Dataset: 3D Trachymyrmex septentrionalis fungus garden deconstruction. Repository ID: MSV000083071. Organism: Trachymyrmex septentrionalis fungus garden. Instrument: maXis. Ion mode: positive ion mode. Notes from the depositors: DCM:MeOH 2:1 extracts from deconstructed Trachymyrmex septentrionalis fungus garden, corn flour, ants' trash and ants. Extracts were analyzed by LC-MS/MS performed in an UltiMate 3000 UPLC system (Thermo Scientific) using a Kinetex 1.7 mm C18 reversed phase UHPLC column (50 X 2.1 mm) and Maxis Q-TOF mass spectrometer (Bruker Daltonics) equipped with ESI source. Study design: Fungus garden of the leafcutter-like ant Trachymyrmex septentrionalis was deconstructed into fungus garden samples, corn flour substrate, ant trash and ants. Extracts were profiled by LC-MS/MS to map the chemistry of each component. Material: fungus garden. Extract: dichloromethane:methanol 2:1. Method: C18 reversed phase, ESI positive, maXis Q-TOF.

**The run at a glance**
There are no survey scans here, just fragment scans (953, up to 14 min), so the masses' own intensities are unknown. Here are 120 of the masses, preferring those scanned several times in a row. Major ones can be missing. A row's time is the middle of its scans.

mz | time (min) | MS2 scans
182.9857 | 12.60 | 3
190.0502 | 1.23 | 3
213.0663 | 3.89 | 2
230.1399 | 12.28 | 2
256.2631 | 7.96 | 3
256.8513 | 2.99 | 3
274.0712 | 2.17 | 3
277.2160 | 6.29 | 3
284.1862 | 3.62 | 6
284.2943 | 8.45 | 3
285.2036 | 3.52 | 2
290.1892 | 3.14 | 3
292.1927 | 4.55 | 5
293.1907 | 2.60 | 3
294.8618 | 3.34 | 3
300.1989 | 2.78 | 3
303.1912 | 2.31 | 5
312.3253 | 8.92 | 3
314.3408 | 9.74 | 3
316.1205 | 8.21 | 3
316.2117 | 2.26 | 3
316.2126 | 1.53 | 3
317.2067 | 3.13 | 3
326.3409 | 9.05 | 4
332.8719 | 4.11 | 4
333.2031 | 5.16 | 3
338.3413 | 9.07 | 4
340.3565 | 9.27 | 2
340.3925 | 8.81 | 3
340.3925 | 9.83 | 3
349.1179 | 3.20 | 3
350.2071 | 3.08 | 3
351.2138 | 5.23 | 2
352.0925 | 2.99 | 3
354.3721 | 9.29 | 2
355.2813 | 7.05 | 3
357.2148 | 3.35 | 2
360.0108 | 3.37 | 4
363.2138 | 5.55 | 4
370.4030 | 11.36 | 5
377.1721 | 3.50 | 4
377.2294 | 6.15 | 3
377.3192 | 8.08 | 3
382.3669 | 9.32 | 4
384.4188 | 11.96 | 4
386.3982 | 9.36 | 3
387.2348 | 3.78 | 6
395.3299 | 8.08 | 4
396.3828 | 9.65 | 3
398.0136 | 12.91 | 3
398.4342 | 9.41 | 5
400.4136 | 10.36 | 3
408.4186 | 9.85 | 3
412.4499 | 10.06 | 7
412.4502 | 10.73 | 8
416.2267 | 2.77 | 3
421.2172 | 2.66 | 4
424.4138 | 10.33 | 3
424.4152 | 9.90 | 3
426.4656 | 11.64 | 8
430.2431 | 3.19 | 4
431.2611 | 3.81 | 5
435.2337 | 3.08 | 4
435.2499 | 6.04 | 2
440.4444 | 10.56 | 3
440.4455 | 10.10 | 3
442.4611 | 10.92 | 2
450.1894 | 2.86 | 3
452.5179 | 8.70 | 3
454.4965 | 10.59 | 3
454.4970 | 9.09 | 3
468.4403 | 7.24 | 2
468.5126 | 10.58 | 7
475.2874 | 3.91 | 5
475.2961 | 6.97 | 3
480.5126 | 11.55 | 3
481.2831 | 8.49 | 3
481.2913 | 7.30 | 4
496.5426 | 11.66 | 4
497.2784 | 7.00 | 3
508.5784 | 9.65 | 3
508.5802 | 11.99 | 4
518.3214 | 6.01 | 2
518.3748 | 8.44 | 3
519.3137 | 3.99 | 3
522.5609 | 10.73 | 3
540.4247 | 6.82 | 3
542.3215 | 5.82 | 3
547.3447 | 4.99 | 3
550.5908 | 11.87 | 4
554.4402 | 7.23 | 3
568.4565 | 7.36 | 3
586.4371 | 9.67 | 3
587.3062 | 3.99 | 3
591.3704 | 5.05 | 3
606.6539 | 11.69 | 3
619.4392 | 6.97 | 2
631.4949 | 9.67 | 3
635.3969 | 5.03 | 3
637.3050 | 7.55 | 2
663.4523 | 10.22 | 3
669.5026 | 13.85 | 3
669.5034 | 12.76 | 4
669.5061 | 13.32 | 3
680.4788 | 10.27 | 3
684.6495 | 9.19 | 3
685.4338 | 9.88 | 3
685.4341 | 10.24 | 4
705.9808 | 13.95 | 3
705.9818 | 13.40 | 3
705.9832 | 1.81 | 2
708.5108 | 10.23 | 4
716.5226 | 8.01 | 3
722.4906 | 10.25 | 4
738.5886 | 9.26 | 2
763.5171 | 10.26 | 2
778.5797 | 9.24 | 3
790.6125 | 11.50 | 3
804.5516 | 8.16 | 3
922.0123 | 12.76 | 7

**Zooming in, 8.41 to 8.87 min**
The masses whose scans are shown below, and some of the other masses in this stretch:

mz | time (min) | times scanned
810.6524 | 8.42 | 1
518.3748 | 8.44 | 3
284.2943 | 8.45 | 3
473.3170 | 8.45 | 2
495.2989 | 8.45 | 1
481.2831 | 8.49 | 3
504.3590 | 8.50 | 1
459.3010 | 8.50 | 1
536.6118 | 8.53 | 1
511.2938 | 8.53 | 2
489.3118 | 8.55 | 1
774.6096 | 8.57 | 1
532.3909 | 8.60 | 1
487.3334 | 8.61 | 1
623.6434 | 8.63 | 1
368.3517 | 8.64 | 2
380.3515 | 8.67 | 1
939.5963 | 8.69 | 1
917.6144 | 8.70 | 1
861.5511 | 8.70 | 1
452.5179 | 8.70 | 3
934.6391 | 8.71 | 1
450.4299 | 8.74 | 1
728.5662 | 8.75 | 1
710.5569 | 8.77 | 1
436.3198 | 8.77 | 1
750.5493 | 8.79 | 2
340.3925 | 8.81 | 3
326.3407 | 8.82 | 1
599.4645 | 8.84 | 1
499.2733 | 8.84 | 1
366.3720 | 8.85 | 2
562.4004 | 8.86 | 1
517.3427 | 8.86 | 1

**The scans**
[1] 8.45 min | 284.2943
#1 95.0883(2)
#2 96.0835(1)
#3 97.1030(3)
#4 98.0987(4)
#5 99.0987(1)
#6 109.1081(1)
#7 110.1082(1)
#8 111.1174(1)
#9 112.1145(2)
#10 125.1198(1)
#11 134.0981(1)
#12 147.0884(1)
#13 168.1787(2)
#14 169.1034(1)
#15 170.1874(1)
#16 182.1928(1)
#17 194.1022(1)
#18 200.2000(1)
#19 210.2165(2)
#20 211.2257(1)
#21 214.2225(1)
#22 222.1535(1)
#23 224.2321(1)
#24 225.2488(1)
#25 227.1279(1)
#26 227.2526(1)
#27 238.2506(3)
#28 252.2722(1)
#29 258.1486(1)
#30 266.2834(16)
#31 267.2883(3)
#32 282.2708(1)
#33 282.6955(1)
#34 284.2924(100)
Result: Ranked ion formulas (unconfirmed): C18H38NO+ 0.53. If right, neutral C18H37NO, [M+H]+. If C18H38NO+: fragment formulas: 266.2834 C18H36N+, 111.1174 C8H15+. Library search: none.

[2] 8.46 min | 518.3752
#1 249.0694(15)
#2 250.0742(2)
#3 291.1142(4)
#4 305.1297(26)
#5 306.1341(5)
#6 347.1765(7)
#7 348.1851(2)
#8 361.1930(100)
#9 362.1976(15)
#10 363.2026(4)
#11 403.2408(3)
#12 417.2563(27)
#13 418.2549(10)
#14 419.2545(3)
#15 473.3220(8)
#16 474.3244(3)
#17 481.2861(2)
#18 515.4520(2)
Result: Ranked ion formulas (unconfirmed): C31H53NO3P+ 0.09. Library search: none.

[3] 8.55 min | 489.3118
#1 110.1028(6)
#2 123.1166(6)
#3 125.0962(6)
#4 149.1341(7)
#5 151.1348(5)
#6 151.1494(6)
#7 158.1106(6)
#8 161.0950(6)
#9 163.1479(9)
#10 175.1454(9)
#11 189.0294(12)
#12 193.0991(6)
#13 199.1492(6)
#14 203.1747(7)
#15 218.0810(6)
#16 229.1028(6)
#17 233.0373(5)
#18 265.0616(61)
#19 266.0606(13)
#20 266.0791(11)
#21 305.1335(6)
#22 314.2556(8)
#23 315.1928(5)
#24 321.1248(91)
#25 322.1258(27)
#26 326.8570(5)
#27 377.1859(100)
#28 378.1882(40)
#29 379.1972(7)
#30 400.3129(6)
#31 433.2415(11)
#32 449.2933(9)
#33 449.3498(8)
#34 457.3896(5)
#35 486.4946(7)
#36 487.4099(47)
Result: Ion formula probably C29H46O4P+.

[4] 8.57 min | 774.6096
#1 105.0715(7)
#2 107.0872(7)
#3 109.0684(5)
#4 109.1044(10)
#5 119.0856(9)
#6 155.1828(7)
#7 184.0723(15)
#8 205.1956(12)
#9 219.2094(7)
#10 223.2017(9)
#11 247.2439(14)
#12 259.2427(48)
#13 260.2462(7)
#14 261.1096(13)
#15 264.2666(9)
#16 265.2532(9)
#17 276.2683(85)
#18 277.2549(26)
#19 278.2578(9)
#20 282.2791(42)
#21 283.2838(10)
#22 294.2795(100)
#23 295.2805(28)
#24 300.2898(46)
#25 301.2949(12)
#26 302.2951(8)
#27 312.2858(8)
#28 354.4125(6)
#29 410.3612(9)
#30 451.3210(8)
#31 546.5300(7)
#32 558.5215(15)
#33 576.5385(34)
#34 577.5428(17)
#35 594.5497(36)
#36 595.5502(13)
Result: Probably HexCer 37:1;O4, C43H83NO10, as [M+H]+.
Assigned peaks:
- m/z 594.5497 C37H72NO4+ loss of C6H12O6
- m/z 576.5385 C37H70NO3+ loss of C6H14O7
- m/z 546.5300 C36H68NO2+
- m/z 354.4125 C24H52N+
- m/z 300.2898 C18H38NO2+
- m/z 294.2795 C19H36NO+
- m/z 282.2791 C18H36NO+
- m/z 277.2549 C19H33O+
- m/z 276.2683 C19H34N+
- m/z 265.2532 C18H33O+
- m/z 259.2427 C19H31+
- m/z 247.2439 C18H31+
- m/z 205.1956 C15H25+
- m/z 119.0856 C9H11+

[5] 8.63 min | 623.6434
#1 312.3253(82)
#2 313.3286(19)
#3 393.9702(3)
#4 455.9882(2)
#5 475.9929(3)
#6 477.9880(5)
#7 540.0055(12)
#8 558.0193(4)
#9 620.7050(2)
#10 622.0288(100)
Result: Ion formula probably C40H83N2O2+. Some main peaks are unassigned, so the spectrum may be mixed.

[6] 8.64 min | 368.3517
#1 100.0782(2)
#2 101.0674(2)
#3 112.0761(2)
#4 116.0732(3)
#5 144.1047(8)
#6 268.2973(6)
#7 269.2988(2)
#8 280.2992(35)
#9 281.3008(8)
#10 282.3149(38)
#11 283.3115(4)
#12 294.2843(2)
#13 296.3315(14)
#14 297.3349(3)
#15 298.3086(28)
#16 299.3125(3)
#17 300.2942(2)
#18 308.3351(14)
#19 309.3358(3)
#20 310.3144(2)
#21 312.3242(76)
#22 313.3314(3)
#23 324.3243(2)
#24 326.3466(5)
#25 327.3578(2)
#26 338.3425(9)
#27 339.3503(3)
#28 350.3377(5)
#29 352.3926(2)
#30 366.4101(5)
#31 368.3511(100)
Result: Ion formula probably C23H46NO2+. A better scan would help confirm this.

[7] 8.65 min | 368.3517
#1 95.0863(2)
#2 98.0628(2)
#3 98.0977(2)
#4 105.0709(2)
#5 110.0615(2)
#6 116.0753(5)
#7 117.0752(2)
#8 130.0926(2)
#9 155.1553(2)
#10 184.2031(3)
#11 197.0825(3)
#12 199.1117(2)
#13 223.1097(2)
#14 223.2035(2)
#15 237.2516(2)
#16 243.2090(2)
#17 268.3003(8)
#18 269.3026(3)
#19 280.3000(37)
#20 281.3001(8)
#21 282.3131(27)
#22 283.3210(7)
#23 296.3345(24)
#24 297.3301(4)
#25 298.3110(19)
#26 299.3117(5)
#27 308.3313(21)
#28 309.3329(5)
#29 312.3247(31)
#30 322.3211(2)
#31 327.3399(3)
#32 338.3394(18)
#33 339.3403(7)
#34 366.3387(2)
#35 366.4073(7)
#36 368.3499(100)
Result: Precursor loses C2H4O2 to 308.3313. Low-mass fragments fit 110.0615 C6H8NO+. Formula: undetermined. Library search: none.

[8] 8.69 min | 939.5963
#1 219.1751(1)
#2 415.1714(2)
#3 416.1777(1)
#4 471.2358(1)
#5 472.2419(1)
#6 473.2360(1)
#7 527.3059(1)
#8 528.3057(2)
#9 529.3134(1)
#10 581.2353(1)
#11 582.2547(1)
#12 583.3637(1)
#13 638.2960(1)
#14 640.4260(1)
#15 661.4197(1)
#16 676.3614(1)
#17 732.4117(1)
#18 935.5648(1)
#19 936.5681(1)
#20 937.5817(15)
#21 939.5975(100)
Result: Ion formula probably C56H84NaO10+. This ion alone may not settle the call.

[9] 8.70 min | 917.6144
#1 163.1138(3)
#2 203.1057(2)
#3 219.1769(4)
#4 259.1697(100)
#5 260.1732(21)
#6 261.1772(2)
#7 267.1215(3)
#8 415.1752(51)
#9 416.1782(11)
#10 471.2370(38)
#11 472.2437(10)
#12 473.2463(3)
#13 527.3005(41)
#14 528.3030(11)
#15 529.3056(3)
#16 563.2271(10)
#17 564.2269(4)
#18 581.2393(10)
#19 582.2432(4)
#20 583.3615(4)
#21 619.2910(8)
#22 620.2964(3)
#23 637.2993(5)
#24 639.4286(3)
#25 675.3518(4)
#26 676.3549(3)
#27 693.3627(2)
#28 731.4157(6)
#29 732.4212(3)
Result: [M+H]+ of C56H84O10, probably CC(C)(C)c1cc(CCC(=O)OCC(CO)(COC(=O)CCc2cc(C(C)(C)C)c(O)c(C(C)(C)C)c2)COC(=O)CCc2cc(C(C)(C)C)c(O)c(C(C)(C)C)c2)cc(C(C)(C)C)c1O.
Assigned peaks:
- m/z 731.4157 C44H59O9+ loss of C12H26O
- m/z 675.3518 C40H51O9+
- m/z 637.2993 C36H45O10+
- m/z 619.2910 C36H43O9+
- m/z 583.3615 C35H51O7+
- m/z 581.2393 C32H37O10+
- m/z 563.2271 C32H35O9+
- m/z 527.3005 C31H43O7+
- m/z 471.2370 C27H35O7+
- m/z 415.1752 C23H27O7+
- m/z 259.1697 C17H23O2+
Candidates for C56H84O10 [M+H]+, with the chance of each:
- 0.73 CC(C)(C)c1cc(CCC(=O)OCC(CO)(COC(=O)CCc2cc(C(C)(C)C)c(O)c(C(C)(C)C)c2)COC(=O)CCc2cc(C(C)(C)C)c(O)c(C(C)(C)C)c2)cc(C(C)(C)C)c1O
- 0.27 something else

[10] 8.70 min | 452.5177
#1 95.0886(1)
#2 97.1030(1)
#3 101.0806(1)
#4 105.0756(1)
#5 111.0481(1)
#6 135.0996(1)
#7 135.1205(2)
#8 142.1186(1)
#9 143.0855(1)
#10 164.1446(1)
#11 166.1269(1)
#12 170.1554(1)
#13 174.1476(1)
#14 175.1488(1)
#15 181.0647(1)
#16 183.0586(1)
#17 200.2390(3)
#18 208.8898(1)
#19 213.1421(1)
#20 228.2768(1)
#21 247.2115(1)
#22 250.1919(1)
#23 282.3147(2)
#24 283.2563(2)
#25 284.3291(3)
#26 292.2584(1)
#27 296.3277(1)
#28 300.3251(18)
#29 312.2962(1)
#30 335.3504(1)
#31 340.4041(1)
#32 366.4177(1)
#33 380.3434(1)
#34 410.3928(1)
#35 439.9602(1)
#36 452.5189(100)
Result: Ion formula probably C31H66N+.

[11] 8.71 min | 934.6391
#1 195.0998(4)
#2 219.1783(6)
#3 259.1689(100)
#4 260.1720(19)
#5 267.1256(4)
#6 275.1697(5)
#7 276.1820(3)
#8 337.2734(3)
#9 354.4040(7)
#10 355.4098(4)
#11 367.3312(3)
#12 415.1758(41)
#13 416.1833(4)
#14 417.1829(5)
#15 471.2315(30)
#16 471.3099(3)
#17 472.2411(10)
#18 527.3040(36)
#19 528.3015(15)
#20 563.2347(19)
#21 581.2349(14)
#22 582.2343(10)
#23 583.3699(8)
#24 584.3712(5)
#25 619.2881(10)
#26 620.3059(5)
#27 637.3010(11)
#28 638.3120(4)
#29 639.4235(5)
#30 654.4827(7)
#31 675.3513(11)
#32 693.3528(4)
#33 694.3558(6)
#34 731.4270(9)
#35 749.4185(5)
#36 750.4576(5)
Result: Appears at about the same time as scan 9, and together they fit one molecule, C56H84O10, as [M+H]+ there and [M+NH4]+ here. The ion is then C56H88NO10+.
Assigned peaks:
- m/z 750.4576 C44H64NO9+ loss of C12H24O
- m/z 639.4235 C39H59O7+
- m/z 637.3010 C36H45O10+
- m/z 582.2343 C31H36NO10+
- m/z 527.3040 C31H43O7+
- m/z 471.2315 C34H31O2+
- m/z 415.1758 C23H27O7+
- m/z 259.1689 C17H23O2+

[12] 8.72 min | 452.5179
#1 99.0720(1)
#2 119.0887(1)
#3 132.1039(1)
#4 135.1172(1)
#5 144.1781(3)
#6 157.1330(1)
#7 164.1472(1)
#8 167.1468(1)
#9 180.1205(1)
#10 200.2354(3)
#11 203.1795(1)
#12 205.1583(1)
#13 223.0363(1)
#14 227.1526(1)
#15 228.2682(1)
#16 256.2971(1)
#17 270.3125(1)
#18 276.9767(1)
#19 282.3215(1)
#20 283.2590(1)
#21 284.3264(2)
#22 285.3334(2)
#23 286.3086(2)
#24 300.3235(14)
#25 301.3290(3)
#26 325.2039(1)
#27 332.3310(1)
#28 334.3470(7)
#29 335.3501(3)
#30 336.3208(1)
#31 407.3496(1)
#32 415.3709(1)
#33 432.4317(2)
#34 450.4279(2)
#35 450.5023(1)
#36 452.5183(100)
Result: Ion formula probably C31H66N+. A better scan would help confirm this.

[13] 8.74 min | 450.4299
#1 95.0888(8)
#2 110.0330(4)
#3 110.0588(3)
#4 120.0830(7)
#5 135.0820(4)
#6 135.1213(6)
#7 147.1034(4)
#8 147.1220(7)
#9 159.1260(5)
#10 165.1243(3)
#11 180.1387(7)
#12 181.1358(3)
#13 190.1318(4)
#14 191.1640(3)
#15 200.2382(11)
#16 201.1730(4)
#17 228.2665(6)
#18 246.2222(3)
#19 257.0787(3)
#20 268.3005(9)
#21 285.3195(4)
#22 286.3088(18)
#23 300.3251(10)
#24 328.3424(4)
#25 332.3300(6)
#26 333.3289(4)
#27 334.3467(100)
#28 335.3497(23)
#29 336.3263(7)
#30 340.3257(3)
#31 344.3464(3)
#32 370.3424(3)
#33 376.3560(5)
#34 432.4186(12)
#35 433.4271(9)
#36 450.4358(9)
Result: Ion formula probably C29H56NO2+.
Assigned peaks:
- m/z 450.4358 precursor
- m/z 432.4186 C29H54NO+ loss of H2O
- m/z 336.3263 C22H42NO+ loss of C7H14O
- m/z 334.3467 C23H44N+ loss of C6H12O2
- m/z 332.3300 C23H42N+ loss of C6H14O2
- m/z 300.3251 C19H42NO+ loss of C10H14O
- m/z 268.3005 C18H38N+ loss of C11H18O2
- m/z 200.2382 C13H30N+
- m/z 180.1387 C11H18NO+

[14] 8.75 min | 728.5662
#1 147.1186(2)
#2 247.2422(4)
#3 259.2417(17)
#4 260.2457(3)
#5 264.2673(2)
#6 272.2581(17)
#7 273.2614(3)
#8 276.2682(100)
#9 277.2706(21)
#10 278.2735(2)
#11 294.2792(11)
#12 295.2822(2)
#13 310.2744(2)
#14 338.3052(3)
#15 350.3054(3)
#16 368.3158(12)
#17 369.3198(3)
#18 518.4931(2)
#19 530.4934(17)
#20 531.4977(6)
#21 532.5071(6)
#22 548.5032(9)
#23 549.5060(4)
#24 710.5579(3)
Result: Lipid HexCer 35:2;O3 (C41H77NO9, [M+H]+); chains and positions are not fixed.
Assigned peaks:
- m/z 548.5032 C35H66NO3+ loss of C6H12O6
- m/z 532.5071 C35H66NO2+ loss of C6H12O7
- m/z 530.4934 C35H64NO2+ loss of C6H14O7
- m/z 368.3158 C22H42NO3+
- m/z 294.2792 C19H36NO+
- m/z 276.2682 C19H34N+
- m/z 272.2581 C16H34NO2+
- m/z 259.2417 C19H31+

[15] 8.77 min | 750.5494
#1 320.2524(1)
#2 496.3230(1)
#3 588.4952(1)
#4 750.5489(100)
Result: Appears at about the same time as scan 14, and together they fit one molecule, C41H77NO9, as [M+H]+ there and [M+Na]+ here. The ion is then C41H77NNaO9+.
Assigned peaks:
- m/z 750.5489 precursor
- m/z 588.4952 C35H67NNaO4+ loss of C6H10O5
- m/z 496.3230 C25H47NNaO7+
- m/z 320.2524 C24H32+•

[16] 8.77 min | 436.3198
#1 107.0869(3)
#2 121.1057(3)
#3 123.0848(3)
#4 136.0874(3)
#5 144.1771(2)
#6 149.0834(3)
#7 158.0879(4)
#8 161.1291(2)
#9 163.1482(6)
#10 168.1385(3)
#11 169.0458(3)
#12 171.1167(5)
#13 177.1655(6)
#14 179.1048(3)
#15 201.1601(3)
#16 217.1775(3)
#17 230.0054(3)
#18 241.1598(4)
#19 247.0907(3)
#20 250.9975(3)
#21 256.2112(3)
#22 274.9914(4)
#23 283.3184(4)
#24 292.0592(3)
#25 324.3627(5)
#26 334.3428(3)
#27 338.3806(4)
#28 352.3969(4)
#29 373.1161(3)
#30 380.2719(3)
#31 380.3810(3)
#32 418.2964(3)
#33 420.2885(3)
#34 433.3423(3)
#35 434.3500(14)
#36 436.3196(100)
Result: Low-mass fragments fit 163.1482 C12H19+, 107.0869 C8H11+. Formula: undetermined. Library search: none.

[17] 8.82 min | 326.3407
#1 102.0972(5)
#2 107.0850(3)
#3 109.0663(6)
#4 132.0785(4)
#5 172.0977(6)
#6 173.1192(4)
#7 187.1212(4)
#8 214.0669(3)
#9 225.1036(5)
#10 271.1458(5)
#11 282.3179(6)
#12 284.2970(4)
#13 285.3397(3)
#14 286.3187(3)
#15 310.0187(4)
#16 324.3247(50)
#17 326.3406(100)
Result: Ion formula probably C21H44NO+.

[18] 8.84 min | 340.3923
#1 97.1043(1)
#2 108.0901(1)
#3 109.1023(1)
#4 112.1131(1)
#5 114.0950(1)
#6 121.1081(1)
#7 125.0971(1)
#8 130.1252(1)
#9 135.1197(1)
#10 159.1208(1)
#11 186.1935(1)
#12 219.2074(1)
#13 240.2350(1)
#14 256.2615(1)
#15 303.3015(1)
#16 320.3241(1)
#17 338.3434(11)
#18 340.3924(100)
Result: Low-mass fragments fit 112.1131 C7H14N+, 109.1023 C8H13+. Formula: undetermined. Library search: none.

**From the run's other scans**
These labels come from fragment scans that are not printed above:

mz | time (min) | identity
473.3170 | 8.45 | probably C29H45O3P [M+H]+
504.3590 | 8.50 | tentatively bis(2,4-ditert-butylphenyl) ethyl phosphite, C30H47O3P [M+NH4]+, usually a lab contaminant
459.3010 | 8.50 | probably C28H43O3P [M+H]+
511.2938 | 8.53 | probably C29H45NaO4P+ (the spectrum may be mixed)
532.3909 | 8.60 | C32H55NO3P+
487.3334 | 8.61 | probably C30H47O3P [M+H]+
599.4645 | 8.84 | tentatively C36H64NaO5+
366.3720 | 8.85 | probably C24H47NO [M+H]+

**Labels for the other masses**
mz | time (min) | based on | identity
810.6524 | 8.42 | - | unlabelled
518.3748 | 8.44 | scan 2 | unlabelled
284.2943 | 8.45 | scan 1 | unlabelled
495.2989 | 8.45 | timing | probably [M+Na]+ of the molecule that gives 473.3170 (C29H45O3P)
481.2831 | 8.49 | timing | probably [M+Na]+ of the molecule that gives 459.3010 (C28H43O3P)
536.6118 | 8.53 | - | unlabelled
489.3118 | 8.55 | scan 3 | tentatively C29H46O4P+
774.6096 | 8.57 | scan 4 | likely HexCer 37:1;O4, C43H83NO10 [M+H]+
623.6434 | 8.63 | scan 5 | tentatively C40H83N2O2+ (the spectrum may be mixed)
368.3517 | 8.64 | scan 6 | tentatively C23H46NO2+
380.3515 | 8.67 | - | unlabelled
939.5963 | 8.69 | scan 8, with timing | probably [M+Na]+ of the molecule that gives 917.6144 (C56H84O10), usually a lab contaminant
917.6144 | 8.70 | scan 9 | likely CC(C)(C)c1cc(CCC(=O)OCC(CO)(COC(=O)CCc2cc(C(C)(C)C)c(O)c(C(C)(C)C)c2)COC(=O)CCc2cc(C(C)(C)C)c(O)c(C(C)(C)C)c2)cc(C(C)(C)C)c1O, C56H84O10 [M+H]+, usually a lab contaminant
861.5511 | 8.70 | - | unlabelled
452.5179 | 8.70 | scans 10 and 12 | tentatively C31H66N+
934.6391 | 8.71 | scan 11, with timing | probably [M+NH4]+ of the molecule that gives 917.6144 (C56H84O10), usually a lab contaminant
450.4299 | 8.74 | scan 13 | tentatively C29H56NO2+
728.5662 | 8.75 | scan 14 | HexCer 35:2;O3, C41H77NO9 [M+H]+
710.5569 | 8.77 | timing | probably [M+H-H2O]+ of the molecule that gives 728.5662 (HexCer 35:2;O3)
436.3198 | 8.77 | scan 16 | unlabelled
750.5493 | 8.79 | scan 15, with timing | probably [M+Na]+ of the molecule that gives 728.5662 (HexCer 35:2;O3)
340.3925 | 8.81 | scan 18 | unlabelled
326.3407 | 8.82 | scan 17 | tentatively C21H44NO+
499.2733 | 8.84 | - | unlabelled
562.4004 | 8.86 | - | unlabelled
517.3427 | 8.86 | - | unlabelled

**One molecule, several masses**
- At 8.45 min, 2 masses probably come from one molecule, C29H45O3P: 473.3170 [M+H]+ and 495.2989 [M+Na]+.
- At 8.50 min, 2 masses probably come from one molecule, C28H43O3P: 459.3010 [M+H]+ and 481.2831 [M+Na]+.
- At 8.70 min, 3 masses probably come from one molecule, likely CC(C)(C)c1cc(CCC(=O)OCC(CO)(COC(=O)CCc2cc(C(C)(C)C)c(O)c(C(C)(C)C)c2)COC(=O)CCc2cc(C(C)(C)C)c(O)c(C(C)(C)C)c2)cc(C(C)(C)C)c1O (C56H84O10), usually a lab contaminant: 917.6144 [M+H]+, 939.5963 [M+Na]+ and 934.6391 [M+NH4]+.
- At 8.75 min, 3 masses probably come from one molecule, HexCer 35:2;O3 (C41H77NO9): 728.5662 [M+H]+, 750.5493 [M+Na]+ and 710.5569 [M+H-H2O]+.